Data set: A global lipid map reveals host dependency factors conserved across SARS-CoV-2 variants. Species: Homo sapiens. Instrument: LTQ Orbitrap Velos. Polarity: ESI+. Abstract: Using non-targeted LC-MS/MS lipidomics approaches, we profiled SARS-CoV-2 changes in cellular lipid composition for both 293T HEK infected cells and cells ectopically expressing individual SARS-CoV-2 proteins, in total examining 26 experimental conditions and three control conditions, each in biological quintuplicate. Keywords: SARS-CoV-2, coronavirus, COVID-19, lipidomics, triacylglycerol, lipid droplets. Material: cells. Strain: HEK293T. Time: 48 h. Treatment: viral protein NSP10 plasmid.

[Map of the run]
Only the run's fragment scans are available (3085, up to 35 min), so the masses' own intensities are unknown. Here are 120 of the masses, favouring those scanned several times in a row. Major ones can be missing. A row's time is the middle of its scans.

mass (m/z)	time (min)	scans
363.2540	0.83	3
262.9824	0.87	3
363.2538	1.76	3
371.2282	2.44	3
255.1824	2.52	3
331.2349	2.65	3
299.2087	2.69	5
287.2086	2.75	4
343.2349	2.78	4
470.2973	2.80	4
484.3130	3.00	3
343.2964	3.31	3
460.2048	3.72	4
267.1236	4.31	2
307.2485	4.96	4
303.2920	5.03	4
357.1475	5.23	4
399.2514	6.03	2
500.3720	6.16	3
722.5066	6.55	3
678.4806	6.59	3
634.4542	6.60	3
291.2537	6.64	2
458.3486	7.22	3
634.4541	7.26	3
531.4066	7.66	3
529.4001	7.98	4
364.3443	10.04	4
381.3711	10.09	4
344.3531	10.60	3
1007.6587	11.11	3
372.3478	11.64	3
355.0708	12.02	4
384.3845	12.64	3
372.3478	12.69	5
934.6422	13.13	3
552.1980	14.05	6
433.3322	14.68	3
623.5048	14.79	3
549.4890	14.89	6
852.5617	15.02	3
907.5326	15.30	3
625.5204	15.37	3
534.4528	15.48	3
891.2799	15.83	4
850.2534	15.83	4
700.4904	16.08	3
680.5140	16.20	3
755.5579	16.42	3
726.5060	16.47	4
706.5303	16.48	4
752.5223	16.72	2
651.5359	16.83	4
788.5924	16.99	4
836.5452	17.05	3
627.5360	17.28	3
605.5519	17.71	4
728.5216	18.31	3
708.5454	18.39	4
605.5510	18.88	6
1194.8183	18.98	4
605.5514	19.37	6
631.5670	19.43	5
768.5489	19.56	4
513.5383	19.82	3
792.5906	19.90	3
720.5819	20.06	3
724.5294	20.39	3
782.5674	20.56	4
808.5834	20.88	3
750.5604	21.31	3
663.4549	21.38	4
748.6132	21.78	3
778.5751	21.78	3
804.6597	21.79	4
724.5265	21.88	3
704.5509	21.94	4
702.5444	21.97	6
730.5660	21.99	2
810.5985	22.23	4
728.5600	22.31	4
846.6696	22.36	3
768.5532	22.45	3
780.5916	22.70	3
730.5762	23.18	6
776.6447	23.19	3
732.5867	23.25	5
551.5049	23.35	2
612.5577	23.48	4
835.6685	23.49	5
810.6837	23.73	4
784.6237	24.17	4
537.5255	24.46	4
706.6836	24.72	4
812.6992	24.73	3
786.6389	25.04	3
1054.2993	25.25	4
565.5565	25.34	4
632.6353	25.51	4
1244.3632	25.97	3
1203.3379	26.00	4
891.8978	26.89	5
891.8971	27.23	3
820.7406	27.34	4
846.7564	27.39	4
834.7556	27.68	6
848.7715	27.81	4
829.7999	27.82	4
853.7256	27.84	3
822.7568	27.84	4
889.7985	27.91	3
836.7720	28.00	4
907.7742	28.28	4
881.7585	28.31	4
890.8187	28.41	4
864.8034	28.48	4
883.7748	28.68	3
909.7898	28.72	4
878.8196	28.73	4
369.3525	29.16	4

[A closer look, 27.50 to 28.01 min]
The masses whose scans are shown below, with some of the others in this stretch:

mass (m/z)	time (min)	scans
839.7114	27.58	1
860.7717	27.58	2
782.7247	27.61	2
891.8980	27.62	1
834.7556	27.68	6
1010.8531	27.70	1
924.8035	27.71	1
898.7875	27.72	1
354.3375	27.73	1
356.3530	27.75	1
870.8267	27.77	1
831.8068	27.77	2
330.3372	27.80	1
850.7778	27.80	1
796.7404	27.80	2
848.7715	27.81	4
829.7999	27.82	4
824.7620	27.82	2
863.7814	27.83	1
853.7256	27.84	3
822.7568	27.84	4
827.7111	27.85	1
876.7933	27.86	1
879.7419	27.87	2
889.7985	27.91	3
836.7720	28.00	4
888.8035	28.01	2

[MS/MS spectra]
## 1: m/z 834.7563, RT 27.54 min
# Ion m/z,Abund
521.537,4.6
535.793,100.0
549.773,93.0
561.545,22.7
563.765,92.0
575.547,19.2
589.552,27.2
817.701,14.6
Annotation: The ion is C52H100NO6+. A better scan would help confirm this. Much of the strong signal is not assigned to this ion.

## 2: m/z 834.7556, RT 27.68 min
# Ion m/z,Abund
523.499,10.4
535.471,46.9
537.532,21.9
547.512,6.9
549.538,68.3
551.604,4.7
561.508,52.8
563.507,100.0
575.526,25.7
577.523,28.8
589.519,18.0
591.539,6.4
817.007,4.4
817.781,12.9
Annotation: The ion is C52H100NO6+.

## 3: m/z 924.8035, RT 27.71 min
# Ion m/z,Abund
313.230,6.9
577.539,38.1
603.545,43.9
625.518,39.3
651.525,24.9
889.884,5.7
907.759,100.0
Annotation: The ion is C59H106NO6+. A better scan would help confirm this.

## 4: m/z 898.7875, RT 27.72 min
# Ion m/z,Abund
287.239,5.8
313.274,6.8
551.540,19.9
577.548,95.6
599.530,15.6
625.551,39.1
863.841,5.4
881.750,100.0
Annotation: Best ion formula, uncertain: C57H104NO6+. A better scan would help confirm this.

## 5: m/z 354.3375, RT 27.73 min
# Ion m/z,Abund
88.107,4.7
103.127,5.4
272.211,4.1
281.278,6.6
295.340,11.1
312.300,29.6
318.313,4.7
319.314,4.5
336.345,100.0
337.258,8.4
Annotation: Best ion formula, uncertain: C22H44NO2+. Much of the strong signal is not assigned to this ion.

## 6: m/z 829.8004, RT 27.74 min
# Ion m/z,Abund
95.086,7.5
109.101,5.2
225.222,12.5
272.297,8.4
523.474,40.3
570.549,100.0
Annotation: Low-mass fragments fit 109.101 C8H13+, 95.086 C7H11+.

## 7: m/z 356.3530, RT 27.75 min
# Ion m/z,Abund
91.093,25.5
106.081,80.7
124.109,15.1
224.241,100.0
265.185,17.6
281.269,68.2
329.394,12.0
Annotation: Best ion formula, uncertain: C22H46NO2+. Much of the strong signal is not assigned to this ion.

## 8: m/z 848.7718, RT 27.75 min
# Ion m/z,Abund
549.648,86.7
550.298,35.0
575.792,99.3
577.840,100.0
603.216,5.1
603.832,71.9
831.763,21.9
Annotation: Best ion formula, uncertain: C53H102NO6+. Much of the strong signal is not assigned to this ion.

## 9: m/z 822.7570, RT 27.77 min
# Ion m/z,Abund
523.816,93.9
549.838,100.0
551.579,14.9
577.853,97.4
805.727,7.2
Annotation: Best ion formula, uncertain: C51H100NO6+. A better scan would help confirm this. Much of the strong signal is not assigned to this ion.

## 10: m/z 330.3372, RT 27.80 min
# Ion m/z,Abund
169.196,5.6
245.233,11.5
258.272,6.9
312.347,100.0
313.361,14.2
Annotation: The ion is C20H44NO2+. Much of the strong signal is not assigned to this ion.

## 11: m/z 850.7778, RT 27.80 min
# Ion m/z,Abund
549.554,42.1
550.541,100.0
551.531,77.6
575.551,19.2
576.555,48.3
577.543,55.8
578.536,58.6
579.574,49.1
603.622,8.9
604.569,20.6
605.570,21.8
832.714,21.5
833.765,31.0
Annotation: Best ion formula, uncertain: C53H102NO6+. What was isolated is the M+2 isotope of that ion.

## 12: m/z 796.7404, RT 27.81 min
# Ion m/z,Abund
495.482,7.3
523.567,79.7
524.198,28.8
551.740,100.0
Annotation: Best ion formula, uncertain: C49H98NO6+.

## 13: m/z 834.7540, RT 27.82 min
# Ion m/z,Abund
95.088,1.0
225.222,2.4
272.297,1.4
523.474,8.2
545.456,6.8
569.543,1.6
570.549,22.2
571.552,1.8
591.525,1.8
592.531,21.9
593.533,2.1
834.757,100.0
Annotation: Best ion formula, uncertain: C52H100NO6+. A better scan would help confirm this. (p = 0.72).
Peaks: 225.222: C15H29O+ | 523.474: C33H63O4+ | 592.531: C37H70NO4+ | 834.757: precursor

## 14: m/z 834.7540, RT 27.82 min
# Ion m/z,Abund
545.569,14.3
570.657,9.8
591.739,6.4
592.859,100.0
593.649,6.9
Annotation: Best ion formula, uncertain: C52H100NO6+. A better scan would help confirm this. Much of the strong signal is not assigned to this ion.

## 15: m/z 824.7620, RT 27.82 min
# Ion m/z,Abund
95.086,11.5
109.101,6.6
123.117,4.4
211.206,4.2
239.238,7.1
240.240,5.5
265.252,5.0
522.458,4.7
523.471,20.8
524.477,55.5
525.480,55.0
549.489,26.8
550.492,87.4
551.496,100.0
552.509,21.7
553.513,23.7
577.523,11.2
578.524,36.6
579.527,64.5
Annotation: Best ion formula, uncertain: C51H100NO6+. What was isolated is the M+2 isotope of that ion.

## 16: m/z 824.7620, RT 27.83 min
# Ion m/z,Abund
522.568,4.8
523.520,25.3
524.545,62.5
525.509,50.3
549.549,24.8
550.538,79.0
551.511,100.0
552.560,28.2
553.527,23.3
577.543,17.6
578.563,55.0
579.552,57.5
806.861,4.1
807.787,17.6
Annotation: Best ion formula, uncertain: C51H100NO6+. What was isolated is the M+2 isotope of that ion.

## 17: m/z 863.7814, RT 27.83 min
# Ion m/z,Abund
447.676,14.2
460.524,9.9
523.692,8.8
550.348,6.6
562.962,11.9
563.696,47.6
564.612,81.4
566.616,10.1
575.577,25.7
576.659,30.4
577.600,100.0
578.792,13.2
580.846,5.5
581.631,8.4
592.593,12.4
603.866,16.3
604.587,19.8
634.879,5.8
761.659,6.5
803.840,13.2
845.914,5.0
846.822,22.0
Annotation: Best ion formula, uncertain: C53H103N2O6+. Another ion of the same compound would help confirm this.

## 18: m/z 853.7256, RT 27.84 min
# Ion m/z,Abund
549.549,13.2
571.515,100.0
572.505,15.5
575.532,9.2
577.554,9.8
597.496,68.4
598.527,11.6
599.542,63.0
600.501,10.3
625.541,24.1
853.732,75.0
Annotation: The ion is C53H98NaO6+. A better scan would help confirm this.

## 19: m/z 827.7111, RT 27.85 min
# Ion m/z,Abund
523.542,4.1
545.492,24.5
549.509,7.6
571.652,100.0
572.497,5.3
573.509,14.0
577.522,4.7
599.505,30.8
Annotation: Best ion formula, uncertain: C51H96NaO6+.

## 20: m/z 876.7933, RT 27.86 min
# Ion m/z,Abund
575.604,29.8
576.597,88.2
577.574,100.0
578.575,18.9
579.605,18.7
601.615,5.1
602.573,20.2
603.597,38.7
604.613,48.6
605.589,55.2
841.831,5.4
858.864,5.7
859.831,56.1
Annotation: Best ion formula, uncertain: C55H104NO6+. What was isolated is the M+2 isotope of that ion.

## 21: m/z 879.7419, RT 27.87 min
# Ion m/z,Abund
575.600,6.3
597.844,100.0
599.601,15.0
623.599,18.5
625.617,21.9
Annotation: The ion is C55H100NaO6+. A better scan would help confirm this. Much of the strong signal is not assigned to this ion.

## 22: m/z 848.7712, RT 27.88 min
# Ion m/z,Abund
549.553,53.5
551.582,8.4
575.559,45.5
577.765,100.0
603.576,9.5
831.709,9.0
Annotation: Best ion formula, uncertain: C53H102NO6+.

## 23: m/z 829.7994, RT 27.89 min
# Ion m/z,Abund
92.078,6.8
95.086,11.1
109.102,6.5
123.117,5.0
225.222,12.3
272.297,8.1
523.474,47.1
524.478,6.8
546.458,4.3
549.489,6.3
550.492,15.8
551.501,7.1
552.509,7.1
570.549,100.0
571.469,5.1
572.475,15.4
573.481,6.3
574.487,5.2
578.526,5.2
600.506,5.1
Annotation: Low-mass fragments fit 109.102 C8H13+, 95.086 C7H11+.

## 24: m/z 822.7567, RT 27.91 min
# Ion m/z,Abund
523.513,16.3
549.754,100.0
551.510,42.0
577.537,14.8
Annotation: Best ion formula, uncertain: C51H100NO6+. Much of the strong signal is not assigned to this ion.

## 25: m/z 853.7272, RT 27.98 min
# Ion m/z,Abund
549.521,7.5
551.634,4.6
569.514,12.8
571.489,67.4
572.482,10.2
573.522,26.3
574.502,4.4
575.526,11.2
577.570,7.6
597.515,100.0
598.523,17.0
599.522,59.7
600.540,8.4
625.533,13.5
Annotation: The ion is C53H98NaO6+. A better scan would help confirm this.

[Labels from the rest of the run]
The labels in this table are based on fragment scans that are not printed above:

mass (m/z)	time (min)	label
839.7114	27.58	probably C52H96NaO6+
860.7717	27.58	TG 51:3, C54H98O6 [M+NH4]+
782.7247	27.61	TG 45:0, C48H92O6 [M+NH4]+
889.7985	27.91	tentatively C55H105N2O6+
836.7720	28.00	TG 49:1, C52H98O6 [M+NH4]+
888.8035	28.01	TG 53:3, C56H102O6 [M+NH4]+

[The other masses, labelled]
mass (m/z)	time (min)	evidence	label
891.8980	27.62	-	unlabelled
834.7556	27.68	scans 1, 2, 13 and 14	probably C52H100NO6+ (the spectrum may be mixed)
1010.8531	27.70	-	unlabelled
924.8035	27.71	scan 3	probably C59H106NO6+
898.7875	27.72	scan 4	tentatively C57H104NO6+
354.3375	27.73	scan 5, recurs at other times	tentatively C22H44NO2+ (the spectrum may be mixed) (perhaps background, or a peak's tail)
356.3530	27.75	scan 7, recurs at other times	tentatively C22H46NO2+ (the spectrum may be mixed) (perhaps background, or a peak's tail)
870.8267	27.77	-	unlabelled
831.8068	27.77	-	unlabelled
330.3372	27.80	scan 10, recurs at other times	probably C20H44NO2+ (the spectrum may be mixed) (perhaps background, or a peak's tail)
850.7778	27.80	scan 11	perhaps an isotope peak of C53H102NO6+
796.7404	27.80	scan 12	tentatively C49H98NO6+
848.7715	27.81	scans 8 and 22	tentatively C53H102NO6+ (the spectrum may be mixed)
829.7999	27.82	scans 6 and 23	unlabelled
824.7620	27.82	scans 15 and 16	perhaps an isotope peak of C51H100NO6+
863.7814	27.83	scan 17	tentatively C53H103N2O6+
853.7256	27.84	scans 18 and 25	probably C53H98NaO6+
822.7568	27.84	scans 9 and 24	tentatively C51H100NO6+ (the spectrum may be mixed)
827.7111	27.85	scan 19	tentatively C51H96NaO6+
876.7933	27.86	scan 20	perhaps an isotope peak of C55H104NO6+
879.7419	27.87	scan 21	probably C55H100NaO6+ (the spectrum may be mixed)